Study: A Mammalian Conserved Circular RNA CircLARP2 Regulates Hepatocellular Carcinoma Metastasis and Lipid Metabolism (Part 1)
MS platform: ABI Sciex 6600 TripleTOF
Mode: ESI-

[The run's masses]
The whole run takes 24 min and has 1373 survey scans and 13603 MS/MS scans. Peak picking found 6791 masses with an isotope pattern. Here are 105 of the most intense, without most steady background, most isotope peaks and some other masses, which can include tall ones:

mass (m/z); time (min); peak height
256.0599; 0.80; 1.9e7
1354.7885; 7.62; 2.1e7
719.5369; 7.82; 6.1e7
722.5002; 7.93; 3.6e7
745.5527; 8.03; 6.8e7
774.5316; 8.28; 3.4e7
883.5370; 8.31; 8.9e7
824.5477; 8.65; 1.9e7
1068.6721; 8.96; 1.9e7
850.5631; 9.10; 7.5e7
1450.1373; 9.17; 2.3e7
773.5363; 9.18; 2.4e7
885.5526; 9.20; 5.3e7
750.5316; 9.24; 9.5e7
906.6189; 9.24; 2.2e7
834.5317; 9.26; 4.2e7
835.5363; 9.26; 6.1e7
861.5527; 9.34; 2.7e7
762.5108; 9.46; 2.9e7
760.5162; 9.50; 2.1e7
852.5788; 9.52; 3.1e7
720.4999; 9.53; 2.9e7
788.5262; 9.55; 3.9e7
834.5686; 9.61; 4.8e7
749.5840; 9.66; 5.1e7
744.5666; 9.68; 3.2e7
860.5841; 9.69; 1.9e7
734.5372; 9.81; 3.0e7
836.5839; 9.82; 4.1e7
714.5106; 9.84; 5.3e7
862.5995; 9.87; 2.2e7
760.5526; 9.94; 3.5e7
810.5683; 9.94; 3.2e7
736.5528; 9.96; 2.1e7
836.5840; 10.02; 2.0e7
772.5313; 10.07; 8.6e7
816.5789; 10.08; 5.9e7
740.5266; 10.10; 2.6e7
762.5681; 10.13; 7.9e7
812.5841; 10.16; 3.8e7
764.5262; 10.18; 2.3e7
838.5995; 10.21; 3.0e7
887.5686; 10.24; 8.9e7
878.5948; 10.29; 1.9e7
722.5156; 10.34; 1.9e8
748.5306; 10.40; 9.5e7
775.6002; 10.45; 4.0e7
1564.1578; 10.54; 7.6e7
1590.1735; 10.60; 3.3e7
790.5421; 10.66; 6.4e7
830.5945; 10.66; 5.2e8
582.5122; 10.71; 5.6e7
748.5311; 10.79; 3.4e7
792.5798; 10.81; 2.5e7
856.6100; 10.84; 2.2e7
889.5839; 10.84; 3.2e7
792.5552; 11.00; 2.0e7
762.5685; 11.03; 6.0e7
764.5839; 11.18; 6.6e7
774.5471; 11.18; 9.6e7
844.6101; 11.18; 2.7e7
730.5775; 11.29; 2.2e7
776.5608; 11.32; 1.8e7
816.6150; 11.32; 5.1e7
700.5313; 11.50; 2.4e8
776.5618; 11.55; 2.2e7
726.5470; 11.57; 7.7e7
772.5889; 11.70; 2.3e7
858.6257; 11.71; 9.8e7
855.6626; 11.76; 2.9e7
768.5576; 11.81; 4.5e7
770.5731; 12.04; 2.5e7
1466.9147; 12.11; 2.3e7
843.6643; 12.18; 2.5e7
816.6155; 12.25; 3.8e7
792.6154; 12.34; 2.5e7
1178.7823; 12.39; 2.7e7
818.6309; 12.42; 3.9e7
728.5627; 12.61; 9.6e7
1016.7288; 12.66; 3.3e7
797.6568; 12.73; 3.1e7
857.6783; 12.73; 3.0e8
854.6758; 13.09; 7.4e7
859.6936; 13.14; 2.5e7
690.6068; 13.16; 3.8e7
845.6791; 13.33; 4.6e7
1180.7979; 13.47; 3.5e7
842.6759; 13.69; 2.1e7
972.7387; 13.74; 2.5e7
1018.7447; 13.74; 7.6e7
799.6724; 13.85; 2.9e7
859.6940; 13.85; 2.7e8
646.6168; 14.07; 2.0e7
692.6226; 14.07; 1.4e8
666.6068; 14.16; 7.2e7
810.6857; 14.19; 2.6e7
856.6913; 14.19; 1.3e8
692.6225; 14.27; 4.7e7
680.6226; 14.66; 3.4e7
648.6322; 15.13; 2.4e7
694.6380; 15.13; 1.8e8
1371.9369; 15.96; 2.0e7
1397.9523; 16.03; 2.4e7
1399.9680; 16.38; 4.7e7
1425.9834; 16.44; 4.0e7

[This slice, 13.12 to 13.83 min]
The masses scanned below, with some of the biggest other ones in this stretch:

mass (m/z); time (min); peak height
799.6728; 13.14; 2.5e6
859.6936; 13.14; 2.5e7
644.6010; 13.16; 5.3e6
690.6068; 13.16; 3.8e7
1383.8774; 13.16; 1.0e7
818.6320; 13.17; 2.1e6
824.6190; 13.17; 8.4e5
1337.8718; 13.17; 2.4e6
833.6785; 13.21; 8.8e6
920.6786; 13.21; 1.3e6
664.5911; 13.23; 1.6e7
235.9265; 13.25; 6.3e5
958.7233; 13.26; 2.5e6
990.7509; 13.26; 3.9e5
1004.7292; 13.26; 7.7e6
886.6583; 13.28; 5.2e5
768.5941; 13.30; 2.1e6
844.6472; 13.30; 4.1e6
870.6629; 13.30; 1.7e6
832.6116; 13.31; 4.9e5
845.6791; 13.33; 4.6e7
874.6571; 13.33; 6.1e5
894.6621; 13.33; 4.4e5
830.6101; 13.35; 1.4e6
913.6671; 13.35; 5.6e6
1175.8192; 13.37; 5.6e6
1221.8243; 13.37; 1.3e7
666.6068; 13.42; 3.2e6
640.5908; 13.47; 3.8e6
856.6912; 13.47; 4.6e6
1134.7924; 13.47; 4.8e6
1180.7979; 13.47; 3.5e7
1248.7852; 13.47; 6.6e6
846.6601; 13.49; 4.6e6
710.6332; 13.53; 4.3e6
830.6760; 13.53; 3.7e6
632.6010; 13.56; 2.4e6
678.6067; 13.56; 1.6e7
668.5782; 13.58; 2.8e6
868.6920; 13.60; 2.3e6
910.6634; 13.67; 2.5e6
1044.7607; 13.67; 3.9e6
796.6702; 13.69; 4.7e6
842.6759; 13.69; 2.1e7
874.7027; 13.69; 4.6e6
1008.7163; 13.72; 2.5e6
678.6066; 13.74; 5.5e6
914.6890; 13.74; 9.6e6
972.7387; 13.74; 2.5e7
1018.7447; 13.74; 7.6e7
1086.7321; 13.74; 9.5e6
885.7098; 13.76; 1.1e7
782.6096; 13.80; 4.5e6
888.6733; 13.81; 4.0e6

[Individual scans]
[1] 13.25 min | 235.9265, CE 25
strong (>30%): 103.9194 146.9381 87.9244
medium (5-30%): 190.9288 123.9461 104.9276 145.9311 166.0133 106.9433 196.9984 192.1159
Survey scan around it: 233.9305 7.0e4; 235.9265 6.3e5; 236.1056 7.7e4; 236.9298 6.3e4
Reads as inorganic or metal-containing ion.

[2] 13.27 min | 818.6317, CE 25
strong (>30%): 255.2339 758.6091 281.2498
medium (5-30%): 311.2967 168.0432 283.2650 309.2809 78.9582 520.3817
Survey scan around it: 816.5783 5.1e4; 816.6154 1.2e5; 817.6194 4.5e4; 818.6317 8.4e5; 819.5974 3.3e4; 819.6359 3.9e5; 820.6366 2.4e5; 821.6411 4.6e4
Precursor loses C2H4O2 to 758.6091. A weak lead: PC O-36:1, C44H88NO7P, [M+HCOO]-.

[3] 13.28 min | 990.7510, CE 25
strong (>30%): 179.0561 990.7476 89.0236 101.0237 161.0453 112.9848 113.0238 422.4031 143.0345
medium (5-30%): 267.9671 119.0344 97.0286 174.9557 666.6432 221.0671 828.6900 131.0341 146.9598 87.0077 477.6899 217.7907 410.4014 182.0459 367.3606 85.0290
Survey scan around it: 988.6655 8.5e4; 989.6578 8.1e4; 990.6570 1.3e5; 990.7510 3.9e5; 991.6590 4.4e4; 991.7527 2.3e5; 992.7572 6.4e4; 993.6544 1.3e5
Precursor loses C12H20O10 to 666.6432. Tentative composition C54H104NO14-. Another ion of the same compound would help confirm this.

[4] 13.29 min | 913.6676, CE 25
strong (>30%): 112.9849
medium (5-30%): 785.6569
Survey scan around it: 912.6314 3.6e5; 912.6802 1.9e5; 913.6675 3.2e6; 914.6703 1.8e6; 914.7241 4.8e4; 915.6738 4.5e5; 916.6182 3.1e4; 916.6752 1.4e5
Tentative composition C48H95N2NaO10P-. Another ion of the same compound would help confirm this.

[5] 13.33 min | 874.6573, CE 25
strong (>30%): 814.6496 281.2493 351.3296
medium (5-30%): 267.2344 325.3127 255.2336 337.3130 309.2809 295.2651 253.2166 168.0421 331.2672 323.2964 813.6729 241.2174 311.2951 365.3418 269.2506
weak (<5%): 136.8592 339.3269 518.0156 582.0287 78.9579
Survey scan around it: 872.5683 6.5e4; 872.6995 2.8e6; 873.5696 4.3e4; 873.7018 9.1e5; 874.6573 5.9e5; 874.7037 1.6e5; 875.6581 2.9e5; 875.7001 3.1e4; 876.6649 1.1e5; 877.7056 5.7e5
Fragment formulas: 325.3127 C21H41O2-, 281.2493 C18H33O2-, 267.2344 C17H31O2-, 255.2336 C16H31O2-. Ion C48H93NO10P-, likely [M+HCOO]- of C47H92NO8P; structure open. Likely class: Glycerophospholipids.

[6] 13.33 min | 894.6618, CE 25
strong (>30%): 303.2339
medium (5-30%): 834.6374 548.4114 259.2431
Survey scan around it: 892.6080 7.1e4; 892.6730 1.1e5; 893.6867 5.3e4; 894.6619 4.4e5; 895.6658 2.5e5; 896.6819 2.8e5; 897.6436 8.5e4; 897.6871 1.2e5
A weak lead: PC O-42:5, C50H92NO7P, [M+HCOO]-.

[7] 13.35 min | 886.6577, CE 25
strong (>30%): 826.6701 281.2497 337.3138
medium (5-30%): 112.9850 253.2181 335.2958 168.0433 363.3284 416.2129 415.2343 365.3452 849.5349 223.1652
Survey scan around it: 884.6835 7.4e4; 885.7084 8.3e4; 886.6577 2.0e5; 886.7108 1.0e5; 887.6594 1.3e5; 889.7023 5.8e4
The ion is C49H93NO10P-. Likely class: Glycerophospholipids.

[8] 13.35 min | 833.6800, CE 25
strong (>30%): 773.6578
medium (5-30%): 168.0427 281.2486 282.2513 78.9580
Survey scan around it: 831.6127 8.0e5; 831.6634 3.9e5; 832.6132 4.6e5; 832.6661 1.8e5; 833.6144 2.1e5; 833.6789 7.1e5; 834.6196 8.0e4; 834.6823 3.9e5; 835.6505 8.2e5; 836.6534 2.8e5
Assigned product ions: 773.6578 C44H90N2O6P-, 281.2486 C18H33O2-, 168.0427 C4H11NO4P-. Fragments are those of a sphingomyelin. Mass fits SM 40:0;O2, C45H93N2O6P, as [M+HCOO]-.

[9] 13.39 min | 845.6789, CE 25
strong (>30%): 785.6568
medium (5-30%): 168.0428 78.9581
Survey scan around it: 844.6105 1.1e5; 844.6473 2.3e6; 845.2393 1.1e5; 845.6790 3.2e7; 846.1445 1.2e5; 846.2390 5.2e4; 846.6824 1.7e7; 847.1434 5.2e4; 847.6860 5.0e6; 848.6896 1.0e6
Assigned product ions: 785.6568 C45H90N2O6P-, 168.0428 C4H11NO4P-. Ion C47H94N2O8P-, likely [M+HCOO]- of C46H93N2O6P; structure open. Likely class: Sphingolipids.

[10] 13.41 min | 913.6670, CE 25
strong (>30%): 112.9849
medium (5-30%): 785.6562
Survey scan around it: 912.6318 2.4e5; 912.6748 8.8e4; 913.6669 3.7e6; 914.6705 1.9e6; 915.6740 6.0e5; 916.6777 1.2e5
Appears at about the same time as scan 9, and the two masses fit one molecule, C46H93N2O6P, as [M+HCOO]- there and [M+HCOO+HCOONa]- here. That would make the ion C48H95N2NaO10P-.

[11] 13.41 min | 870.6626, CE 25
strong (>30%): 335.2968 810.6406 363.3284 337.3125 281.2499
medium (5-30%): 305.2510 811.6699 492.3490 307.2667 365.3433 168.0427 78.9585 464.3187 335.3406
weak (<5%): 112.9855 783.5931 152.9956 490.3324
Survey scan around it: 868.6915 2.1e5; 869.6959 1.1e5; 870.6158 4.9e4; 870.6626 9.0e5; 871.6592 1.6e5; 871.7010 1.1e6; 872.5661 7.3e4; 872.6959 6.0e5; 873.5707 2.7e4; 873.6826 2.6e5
Precursor loses C2H4O2 to 810.6406. A weak lead: PC O-40:3, C48H92NO7P, [M+HCOO]-. This scan alone may not settle the call.

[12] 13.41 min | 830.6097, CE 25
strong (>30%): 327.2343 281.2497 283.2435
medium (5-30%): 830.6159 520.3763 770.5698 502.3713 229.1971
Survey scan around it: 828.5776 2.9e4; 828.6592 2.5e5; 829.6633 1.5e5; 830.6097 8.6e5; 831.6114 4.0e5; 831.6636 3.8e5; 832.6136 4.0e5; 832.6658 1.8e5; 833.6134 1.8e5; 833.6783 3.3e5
Fragments: 327.2343 C22H31O2-, 283.2435 C21H31-, 281.2497 C18H33O2-, 229.1971 C17H25-. Ion C49H85NO7P-, likely [M-H]- of C49H86NO7P; structure open. Likely class: Glycerophospholipids.

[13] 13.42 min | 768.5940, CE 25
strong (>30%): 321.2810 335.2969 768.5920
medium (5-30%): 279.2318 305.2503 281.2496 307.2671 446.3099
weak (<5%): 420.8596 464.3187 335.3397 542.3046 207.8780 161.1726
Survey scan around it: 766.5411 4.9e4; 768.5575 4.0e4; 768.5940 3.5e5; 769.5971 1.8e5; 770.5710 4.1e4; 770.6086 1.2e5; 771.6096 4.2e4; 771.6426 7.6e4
Ion C44H83NO7P-, likely [M-H]- of C44H84NO7P; structure open. Likely class: Glycerophospholipids.

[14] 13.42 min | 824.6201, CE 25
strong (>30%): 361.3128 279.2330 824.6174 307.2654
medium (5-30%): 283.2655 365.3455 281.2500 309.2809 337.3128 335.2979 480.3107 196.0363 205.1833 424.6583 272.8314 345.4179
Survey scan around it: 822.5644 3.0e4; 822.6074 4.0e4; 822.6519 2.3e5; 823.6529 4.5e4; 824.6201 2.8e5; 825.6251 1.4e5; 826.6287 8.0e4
Assigned product ions: 361.3128 C24H41O2-, 309.2809 C20H37O2-, 307.2654 C20H35O2-, 283.2655 C18H35O2-, 281.2500 C18H33O2-, 279.2330 C18H31O2-. Ion C47H87NO8P-, likely [M-H]- of C47H88NO8P; structure open.

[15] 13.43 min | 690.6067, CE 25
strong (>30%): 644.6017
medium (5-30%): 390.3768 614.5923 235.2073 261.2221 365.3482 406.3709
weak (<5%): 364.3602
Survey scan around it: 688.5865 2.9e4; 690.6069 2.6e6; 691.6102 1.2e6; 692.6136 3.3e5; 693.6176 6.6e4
The ion is C43H80NO5-.

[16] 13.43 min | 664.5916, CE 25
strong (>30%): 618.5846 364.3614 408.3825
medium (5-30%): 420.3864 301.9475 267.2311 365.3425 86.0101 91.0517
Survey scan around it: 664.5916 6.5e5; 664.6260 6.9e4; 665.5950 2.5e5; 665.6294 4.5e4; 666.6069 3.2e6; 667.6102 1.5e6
Precursor loses CH2O2 to 618.5846. Tentative composition C41H78NO5-. This scan alone may not settle the call.

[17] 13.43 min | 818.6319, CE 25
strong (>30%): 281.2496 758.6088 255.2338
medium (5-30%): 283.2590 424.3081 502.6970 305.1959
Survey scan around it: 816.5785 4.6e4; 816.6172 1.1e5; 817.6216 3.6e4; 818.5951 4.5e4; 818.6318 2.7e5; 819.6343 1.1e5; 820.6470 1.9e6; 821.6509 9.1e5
Precursor loses C2H4O2 to 758.6088. Fragment formulas: 758.6088 C43H85NO7P-, 281.2496 C18H33O2-. A weak lead: PC O-36:1, C44H88NO7P, [M+HCOO]-.

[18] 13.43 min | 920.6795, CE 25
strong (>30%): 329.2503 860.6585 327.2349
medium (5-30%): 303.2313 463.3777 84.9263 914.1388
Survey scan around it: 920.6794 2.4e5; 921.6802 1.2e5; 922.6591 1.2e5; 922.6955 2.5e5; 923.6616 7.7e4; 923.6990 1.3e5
Precursor loses C2H4O2 to 860.6585. Assigned ions: 860.6585 C51H91NO7P-, 329.2503 C22H33O2-. A weak lead: PC O-44:6, C52H94NO7P, [M+HCOO]-.

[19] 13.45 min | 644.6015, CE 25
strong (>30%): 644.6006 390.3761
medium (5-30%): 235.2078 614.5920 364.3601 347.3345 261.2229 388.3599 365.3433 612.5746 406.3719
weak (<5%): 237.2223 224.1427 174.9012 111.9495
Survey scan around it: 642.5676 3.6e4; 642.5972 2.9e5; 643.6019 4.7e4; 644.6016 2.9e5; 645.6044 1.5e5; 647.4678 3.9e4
Appears at about the same time as scan 15, whose fragments include this mass, so it may be a piece broken off in the ion source. Going by this scan only: Assigned product ions: 390.3761 C26H48NO-, 364.3601 C24H46NO-, 235.2078 C16H27O-. The ion is C42H78NO3-.

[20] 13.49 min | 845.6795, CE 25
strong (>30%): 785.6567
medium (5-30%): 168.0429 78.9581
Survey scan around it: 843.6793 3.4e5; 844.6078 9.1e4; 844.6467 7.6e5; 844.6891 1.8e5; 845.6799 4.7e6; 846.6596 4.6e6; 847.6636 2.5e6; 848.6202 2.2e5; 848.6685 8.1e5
Fragments: 785.6567 C45H90N2O6P-, 168.0429 C4H11NO4P-. [M+HCOO]- of SM 41:1;O2, C46H93N2O6P (rule-based lipid annotation).

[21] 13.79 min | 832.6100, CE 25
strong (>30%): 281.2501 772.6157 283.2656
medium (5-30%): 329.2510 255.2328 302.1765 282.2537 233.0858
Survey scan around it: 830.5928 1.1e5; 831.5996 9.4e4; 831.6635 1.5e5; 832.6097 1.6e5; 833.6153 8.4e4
Assigned product ions: 283.2656 C18H35O2-, 281.2501 C18H33O2-. Ion C45H87NO10P-, likely [M+HCOO]- of C44H86NO8P; structure open. Likely class: Glycerophospholipids.

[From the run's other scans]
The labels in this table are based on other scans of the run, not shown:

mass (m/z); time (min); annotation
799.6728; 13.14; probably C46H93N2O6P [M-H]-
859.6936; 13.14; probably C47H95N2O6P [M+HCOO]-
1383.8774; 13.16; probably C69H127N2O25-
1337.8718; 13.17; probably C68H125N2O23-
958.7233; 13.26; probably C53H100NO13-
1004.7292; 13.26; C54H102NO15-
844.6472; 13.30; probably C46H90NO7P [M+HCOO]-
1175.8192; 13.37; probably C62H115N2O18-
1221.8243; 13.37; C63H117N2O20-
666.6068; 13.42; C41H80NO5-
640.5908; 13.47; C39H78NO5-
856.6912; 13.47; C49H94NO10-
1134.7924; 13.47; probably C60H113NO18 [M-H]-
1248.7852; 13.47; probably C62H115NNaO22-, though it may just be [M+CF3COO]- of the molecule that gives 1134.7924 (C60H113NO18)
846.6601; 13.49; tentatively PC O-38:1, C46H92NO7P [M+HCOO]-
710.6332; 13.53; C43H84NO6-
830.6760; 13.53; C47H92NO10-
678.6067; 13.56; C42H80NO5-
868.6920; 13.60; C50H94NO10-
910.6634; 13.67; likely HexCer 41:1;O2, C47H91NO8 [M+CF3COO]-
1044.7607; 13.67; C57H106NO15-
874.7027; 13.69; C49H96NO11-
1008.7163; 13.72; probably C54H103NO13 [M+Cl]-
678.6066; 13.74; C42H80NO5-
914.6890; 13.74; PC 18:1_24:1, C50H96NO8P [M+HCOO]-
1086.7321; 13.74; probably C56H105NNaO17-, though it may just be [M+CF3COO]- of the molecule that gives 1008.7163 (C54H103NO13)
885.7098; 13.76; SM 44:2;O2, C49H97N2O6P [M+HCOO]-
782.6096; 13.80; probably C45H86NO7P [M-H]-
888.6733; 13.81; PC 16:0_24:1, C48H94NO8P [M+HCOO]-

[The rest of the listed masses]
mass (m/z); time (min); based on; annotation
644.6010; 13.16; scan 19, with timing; C42H78NO3-, probably an in-source fragment of the molecule that gives 690.6068 (C43H80NO5-)
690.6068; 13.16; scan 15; C43H80NO5-
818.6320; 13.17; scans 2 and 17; tentatively PC O-36:1, C44H88NO7P [M+HCOO]-
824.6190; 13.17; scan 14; probably C47H88NO8P [M-H]-
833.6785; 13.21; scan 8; SM 40:0;O2, C45H93N2O6P [M+HCOO]-
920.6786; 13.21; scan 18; tentatively PC O-44:6, C52H94NO7P [M+HCOO]-
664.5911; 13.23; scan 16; tentatively C41H78NO5-
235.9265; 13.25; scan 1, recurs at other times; probably an inorganic or metal-containing ion (perhaps background, or a peak's tail)
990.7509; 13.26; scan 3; tentatively C54H104NO14-
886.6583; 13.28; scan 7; C49H93NO10P-
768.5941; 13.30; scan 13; probably C44H84NO7P [M-H]-
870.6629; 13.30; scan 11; tentatively PC O-40:3, C48H92NO7P [M+HCOO]-
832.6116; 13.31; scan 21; probably C44H86NO8P [M+HCOO]-
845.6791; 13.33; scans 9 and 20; SM 41:1;O2, C46H93N2O6P [M+HCOO]-
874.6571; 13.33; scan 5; probably C47H92NO8P [M+HCOO]-
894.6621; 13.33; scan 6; tentatively PC O-42:5, C50H92NO7P [M+HCOO]-
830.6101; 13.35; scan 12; probably C49H86NO7P [M-H]-
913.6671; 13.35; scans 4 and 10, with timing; probably [M+HCOO+HCOONa]- of the molecule that gives 845.6791 (SM 41:1;O2)
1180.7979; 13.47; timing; probably [M+HCOO]- of the molecule that gives 1134.7924 (C60H113NO18)
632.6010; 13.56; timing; probably [M-H]- of the molecule that gives 678.6067 (C41H79NO3)
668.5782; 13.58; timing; probably [M+Cl]- of the molecule that gives 678.6067 (C41H79NO3)
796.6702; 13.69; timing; probably [M-H]- of the molecule that gives 910.6634 (likely HexCer 41:1;O2)
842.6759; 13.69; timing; probably [M+HCOO]- of the molecule that gives 910.6634 (likely HexCer 41:1;O2)
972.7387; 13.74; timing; probably [M-H]- of the molecule that gives 1008.7163 (C54H103NO13)
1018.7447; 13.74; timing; probably [M+HCOO]- of the molecule that gives 1008.7163 (C54H103NO13)

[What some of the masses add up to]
- At 13.33 min, 2 masses probably come from one molecule, SM 41:1;O2 (C46H93N2O6P): 845.6791 [M+HCOO]- and 913.6671 [M+HCOO+HCOONa]-.
- At 13.47 min, 2 masses probably come from one molecule, C60H113NO18: 1134.7924 [M-H]- and 1180.7979 [M+HCOO]-.
- At 13.56 min, 3 masses probably come from one molecule, C41H79NO3: 678.6067 [M+HCOO]-, 632.6010 [M-H]- and 668.5782 [M+Cl]-.
- At 13.67 min, 3 masses probably come from one molecule, likely HexCer 41:1;O2 (C47H91NO8): 910.6634 [M+CF3COO]-, 796.6702 [M-H]- and 842.6759 [M+HCOO]-.
- At 13.72 min, 3 masses probably come from one molecule, C54H103NO13: 1008.7163 [M+Cl]-, 972.7387 [M-H]- and 1018.7447 [M+HCOO]-.